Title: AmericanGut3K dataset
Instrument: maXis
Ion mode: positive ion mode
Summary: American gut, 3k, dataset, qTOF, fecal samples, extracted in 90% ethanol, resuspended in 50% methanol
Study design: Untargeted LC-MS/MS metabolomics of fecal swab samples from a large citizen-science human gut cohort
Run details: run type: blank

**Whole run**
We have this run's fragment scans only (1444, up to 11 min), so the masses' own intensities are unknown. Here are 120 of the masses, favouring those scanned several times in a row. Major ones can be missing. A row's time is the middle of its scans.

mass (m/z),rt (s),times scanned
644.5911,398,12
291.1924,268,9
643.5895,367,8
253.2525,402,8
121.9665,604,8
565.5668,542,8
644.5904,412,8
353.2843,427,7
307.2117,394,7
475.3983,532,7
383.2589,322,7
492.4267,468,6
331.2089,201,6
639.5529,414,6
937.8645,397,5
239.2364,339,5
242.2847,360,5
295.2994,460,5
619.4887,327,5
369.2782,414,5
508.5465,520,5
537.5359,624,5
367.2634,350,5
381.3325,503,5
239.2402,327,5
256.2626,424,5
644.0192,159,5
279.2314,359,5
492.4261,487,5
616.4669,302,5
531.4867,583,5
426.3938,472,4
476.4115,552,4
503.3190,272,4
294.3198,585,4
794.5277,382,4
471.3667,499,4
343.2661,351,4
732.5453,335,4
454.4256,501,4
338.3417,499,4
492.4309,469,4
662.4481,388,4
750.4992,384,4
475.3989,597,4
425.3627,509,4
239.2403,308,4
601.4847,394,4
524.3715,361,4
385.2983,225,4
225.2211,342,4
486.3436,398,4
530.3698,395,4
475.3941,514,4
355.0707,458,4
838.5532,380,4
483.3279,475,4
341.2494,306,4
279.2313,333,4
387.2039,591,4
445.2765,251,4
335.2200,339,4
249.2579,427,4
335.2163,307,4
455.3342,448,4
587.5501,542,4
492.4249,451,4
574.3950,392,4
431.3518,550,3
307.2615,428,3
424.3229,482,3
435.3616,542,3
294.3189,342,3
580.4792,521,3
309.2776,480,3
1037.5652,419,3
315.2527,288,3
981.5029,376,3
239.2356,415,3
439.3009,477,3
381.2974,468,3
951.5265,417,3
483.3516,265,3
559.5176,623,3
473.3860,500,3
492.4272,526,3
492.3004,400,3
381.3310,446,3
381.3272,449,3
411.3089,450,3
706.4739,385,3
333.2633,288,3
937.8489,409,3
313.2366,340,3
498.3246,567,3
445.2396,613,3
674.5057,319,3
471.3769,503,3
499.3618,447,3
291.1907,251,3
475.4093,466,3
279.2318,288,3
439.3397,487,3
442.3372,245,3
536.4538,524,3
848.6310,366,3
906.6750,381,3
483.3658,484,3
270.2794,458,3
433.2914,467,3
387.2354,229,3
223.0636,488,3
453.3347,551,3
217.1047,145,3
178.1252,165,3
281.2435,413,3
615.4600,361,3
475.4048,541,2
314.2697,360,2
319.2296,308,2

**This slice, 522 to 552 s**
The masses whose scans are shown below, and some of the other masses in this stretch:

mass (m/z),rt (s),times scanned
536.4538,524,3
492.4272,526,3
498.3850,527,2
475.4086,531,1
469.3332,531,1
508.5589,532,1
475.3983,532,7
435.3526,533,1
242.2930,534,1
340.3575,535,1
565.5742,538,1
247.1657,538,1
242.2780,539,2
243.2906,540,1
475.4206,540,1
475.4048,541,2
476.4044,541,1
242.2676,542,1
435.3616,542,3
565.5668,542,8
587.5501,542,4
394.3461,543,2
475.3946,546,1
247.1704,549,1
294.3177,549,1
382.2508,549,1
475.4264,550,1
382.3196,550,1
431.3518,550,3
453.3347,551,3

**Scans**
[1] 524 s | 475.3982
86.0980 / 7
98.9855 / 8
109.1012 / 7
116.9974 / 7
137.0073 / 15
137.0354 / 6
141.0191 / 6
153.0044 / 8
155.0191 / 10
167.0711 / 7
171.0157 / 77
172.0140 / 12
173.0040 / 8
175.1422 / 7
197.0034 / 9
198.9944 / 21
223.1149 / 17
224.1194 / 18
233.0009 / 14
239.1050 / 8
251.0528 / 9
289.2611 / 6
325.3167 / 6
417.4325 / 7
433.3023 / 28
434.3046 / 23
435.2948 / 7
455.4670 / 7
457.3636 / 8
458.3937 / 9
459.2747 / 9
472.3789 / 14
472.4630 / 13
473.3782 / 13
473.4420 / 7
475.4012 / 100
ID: Low-mass fragments fit 109.1012 C8H13+. No confident formula. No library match.

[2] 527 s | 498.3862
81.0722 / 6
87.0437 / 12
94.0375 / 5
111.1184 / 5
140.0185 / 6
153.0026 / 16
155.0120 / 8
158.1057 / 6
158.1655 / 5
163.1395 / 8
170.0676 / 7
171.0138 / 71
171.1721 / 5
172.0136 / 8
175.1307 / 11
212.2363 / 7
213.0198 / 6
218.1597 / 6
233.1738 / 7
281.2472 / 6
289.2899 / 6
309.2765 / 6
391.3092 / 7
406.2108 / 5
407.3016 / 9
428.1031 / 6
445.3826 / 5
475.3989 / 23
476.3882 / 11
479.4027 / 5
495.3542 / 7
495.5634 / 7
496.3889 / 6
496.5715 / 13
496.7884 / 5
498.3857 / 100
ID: Low-mass fragments fit 158.1655 C8H20N3+, 87.0437 C4H7O2+. No confident formula. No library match.

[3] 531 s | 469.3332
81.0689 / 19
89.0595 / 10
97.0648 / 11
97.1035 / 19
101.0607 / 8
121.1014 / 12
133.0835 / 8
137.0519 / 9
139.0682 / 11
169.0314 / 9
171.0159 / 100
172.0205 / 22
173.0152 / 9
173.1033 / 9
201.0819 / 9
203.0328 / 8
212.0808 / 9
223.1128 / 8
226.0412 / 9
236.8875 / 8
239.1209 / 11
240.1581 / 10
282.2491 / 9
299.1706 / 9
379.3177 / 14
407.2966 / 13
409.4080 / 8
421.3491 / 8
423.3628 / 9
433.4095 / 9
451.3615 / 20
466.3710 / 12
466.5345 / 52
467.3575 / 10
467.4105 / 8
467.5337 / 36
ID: Low-mass fragments fit 121.1014 C9H13+, 89.0595 C4H9O2+. No confident formula. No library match.

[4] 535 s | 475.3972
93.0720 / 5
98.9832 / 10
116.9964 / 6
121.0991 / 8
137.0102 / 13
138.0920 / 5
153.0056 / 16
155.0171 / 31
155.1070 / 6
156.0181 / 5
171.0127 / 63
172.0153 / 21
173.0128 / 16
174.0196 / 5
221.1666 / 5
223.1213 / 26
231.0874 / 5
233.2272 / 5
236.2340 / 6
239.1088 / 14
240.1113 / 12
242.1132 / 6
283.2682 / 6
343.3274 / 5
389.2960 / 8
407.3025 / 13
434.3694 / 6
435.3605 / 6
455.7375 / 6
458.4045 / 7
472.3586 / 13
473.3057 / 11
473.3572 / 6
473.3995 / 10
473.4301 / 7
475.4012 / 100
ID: Low-mass fragments fit 155.1070 C9H15O2+, 138.0920 C8H12NO+. No confident formula. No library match.

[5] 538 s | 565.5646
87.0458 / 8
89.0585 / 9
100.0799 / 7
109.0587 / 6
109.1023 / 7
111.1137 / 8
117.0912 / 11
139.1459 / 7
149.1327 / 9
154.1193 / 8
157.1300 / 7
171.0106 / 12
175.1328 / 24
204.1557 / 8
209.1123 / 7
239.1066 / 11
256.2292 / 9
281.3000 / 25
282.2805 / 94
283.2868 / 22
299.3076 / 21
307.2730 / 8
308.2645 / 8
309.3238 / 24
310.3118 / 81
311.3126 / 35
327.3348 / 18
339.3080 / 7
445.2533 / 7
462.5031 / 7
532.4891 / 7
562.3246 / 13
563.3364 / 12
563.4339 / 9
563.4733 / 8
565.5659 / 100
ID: Best ion formula, uncertain: C36H73N2O2+. This scan alone may not settle the call.

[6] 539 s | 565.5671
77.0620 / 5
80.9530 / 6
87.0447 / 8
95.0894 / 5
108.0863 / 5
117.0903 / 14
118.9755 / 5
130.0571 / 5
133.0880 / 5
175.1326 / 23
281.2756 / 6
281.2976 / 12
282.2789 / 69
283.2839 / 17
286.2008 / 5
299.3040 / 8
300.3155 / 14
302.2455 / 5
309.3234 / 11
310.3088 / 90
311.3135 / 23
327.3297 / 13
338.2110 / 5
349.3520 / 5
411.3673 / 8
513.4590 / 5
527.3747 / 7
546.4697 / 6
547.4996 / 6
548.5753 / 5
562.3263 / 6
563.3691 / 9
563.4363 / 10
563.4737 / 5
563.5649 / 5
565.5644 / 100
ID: Best ion formula, uncertain: C36H73N2O2+.
Peak formulas, by exact mass:
  87.0447: C4H7O2+
  117.0903: C6H13O2+
  282.2789: C18H36NO+
  299.3040: C18H39N2O+
  310.3088: C20H40NO+
  565.5644: precursor
Possible structures for C36H72N2O2 [M+H]+ (probability):
  N-[2-(hexadecanoylamino)ethyl]octadecanamide, CCCCCCCCCCCCCCCCCC(=O)NCCNC(=O)CCCCCCCCCCCCCCC (0.20)
  N-[4-(hexadecanoylamino)butyl]hexadecanamide, CCCCCCCCCCCCCCCC(=O)NCCCCNC(=O)CCCCCCCCCCCCCCC (0.10)
  none of these (0.70)

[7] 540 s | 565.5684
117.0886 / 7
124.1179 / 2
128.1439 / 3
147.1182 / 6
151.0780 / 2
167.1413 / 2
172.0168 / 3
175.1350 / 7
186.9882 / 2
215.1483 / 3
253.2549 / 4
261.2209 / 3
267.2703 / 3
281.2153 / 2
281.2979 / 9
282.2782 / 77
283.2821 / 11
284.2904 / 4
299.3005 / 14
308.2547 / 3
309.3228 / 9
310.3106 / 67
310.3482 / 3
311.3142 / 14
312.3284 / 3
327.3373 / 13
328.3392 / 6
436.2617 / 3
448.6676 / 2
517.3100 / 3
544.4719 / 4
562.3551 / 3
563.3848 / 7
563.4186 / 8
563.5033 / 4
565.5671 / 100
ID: Best ion formula, uncertain: C36H73N2O2+. This scan alone may not settle the call.
Peak formulas, by exact mass:
  282.2782: C18H36NO+
  310.3106: C20H40NO+
  327.3373: C20H43N2O+
  565.5671: precursor
Possible structures for C36H72N2O2 [M+H]+ (probability):
  N-[2-(hexadecanoylamino)ethyl]octadecanamide, CCCCCCCCCCCCCCCCCC(=O)NCCNC(=O)CCCCCCCCCCCCCCC (0.22)
  N-[4-(hexadecanoylamino)butyl]hexadecanamide, CCCCCCCCCCCCCCCC(=O)NCCCCNC(=O)CCCCCCCCCCCCCCC (0.09)
  none of these (0.69)

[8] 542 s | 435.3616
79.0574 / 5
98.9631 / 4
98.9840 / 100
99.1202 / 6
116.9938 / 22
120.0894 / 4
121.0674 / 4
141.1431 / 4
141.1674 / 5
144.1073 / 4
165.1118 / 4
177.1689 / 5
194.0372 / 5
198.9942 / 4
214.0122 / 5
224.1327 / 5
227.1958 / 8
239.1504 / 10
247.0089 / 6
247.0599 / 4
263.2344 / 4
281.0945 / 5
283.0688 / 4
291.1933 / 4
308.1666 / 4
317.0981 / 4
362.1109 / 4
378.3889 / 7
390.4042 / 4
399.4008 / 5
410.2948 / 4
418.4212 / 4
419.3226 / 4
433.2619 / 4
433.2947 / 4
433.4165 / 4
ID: [M+H]+ of C24H51O4P; a weak lead is Tris(2-ethylhexyl)phosphate, CCCCC(CC)COP(=O)(OCC(CC)CCCC)OCC(CC)CCCC or something close to it. Class: Organic phosphoric acids and derivatives. This scan alone may not settle the call.
Peak formulas, by exact mass:
  98.9840: H4O4P+
Possible structures for C24H51O4P [M+H]+ (probability):
  Tris(2-ethylhexyl)phosphate, CCCCC(CC)COP(=O)(OCC(CC)CCCC)OCC(CC)CCCC (0.35)
  trioctyl phosphate, CCCCCCCCOP(=O)(OCCCCCCCC)OCCCCCCCC (0.04)
  didodecyl hydrogen phosphate, CCCCCCCCCCCCOP(=O)(O)OCCCCCCCCCCCC (0.04)
  none of these (0.57)

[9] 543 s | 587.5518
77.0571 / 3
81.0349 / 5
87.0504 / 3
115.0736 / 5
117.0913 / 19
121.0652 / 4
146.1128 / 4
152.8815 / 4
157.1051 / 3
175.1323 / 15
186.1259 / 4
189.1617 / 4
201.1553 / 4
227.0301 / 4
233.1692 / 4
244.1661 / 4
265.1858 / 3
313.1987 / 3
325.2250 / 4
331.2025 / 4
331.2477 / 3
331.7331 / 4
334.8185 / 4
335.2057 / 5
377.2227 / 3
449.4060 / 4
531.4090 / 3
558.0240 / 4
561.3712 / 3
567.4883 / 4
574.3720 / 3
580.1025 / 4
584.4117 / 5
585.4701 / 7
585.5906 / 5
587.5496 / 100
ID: Best ion formula, uncertain: C36H72N2NaO2+. This ion alone may not settle the call.

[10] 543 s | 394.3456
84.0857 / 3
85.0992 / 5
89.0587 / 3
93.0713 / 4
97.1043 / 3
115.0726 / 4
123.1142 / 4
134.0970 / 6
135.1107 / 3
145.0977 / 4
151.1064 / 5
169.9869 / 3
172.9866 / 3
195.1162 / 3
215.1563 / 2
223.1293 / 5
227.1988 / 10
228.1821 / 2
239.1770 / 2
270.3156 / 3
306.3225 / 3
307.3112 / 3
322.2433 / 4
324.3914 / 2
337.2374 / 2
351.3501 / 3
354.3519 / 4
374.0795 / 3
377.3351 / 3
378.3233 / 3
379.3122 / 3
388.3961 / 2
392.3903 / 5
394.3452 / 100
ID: The ion is C28H44N+. This scan alone may not settle the call.

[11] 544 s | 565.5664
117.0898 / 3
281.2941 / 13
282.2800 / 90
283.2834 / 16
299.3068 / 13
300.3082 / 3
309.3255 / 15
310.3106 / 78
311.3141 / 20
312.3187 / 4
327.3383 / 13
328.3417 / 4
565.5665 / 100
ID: Likely N-[2-(hexadecanoylamino)ethyl]octadecanamide, CCCCCCCCCCCCCCCCCC(=O)NCCNC(=O)CCCCCCCCCCCCCCC or a close isomer (C36H72N2O2, [M+H]+).
Peak formulas, by exact mass:
  281.2941: C18H37N2+
  282.2800: C18H36NO+
  299.3068: C18H39N2O+
  309.3255: C20H41N2+
  310.3106: C20H40NO+
  327.3383: C20H43N2O+
  565.5665: precursor

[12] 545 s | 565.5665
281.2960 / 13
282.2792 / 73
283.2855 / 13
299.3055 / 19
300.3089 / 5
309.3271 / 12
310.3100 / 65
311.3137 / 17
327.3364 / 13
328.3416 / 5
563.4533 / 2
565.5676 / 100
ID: Likely N-[2-(hexadecanoylamino)ethyl]octadecanamide, CCCCCCCCCCCCCCCCCC(=O)NCCNC(=O)CCCCCCCCCCCCCCC or a close isomer (C36H72N2O2, [M+H]+). Class: Fatty Acyls.
Peak formulas, by exact mass:
  281.2960: C18H37N2+
  282.2792: C18H36NO+
  299.3055: C18H39N2O+
  309.3271: C20H41N2+
  310.3100: C20H40NO+
  327.3364: C20H43N2O+
  565.5676: precursor

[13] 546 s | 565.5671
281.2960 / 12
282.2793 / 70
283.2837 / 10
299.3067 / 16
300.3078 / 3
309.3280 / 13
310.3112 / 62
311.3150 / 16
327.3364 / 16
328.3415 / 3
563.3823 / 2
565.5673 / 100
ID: Likely N-[2-(hexadecanoylamino)ethyl]octadecanamide, CCCCCCCCCCCCCCCCCC(=O)NCCNC(=O)CCCCCCCCCCCCCCC or a close isomer (C36H72N2O2, [M+H]+).
Peak formulas, by exact mass:
  281.2960: C18H37N2+
  282.2793: C18H36NO+
  299.3067: C18H39N2O+
  310.3112: C20H40NO+
  327.3364: C20H43N2O+
  565.5673: precursor

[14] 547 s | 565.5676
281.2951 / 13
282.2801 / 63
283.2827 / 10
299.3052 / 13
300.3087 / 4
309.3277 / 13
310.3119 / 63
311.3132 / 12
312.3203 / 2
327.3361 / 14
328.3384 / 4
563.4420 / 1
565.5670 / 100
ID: Likely N-[2-(hexadecanoylamino)ethyl]octadecanamide, CCCCCCCCCCCCCCCCCC(=O)NCCNC(=O)CCCCCCCCCCCCCCC or a close isomer (C36H72N2O2, [M+H]+). Class: Fatty Acyls. This scan alone may not settle the call.
Peak formulas, by exact mass:
  281.2951: C18H37N2+
  282.2801: C18H36NO+
  299.3052: C18H39N2O+
  309.3277: C20H41N2+
  327.3361: C20H43N2O+
  565.5670: precursor

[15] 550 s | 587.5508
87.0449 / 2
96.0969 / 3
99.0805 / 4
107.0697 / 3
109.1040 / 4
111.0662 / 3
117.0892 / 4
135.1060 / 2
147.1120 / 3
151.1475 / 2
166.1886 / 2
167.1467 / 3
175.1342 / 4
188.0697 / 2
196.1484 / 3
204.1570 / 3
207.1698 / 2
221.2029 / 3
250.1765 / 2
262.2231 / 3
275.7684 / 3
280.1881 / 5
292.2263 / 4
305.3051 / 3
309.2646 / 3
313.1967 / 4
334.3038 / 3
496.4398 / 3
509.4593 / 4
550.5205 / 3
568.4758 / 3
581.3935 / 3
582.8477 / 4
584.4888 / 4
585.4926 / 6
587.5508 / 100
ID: Appears at about the same time as scan 11, and the two masses fit one molecule, C36H72N2O2, as [M+H]+ there and [M+Na]+ here. That would make the ion C36H72N2NaO2+.

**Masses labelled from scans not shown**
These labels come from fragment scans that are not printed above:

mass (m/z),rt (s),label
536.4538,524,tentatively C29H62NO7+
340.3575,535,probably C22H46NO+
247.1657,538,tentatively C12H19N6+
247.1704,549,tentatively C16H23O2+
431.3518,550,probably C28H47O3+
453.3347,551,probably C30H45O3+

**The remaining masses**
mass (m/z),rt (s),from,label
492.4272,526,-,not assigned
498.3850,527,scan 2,not assigned
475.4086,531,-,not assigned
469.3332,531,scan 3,not assigned
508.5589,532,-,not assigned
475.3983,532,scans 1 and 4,not assigned
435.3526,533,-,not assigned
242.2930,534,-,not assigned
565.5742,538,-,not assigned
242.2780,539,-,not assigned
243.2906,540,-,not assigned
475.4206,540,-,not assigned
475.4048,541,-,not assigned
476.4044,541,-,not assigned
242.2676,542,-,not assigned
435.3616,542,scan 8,"tentatively Tris(2-ethylhexyl)phosphate or an isomer, C24H51O4P [M+H]+, usually a lab contaminant"
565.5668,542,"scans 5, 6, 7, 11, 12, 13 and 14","likely N-[2-(hexadecanoylamino)ethyl]octadecanamide or an isomer, C36H72N2O2 [M+H]+, usually a lab contaminant"
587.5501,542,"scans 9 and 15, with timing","probably [M+Na]+ of the molecule that gives 565.5668 (likely N-[2-(hexadecanoylamino)ethyl]octadecanamide or an isomer), usually a lab contaminant"
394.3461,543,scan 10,probably C28H44N+
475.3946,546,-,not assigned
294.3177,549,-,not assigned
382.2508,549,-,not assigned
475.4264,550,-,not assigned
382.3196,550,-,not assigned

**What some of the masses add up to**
- At 542 s, 2 masses probably come from one molecule, likely N-[2-(hexadecanoylamino)ethyl]octadecanamide or an isomer (C36H72N2O2), usually a lab contaminant: 565.5668 [M+H]+ and 587.5501 [M+Na]+.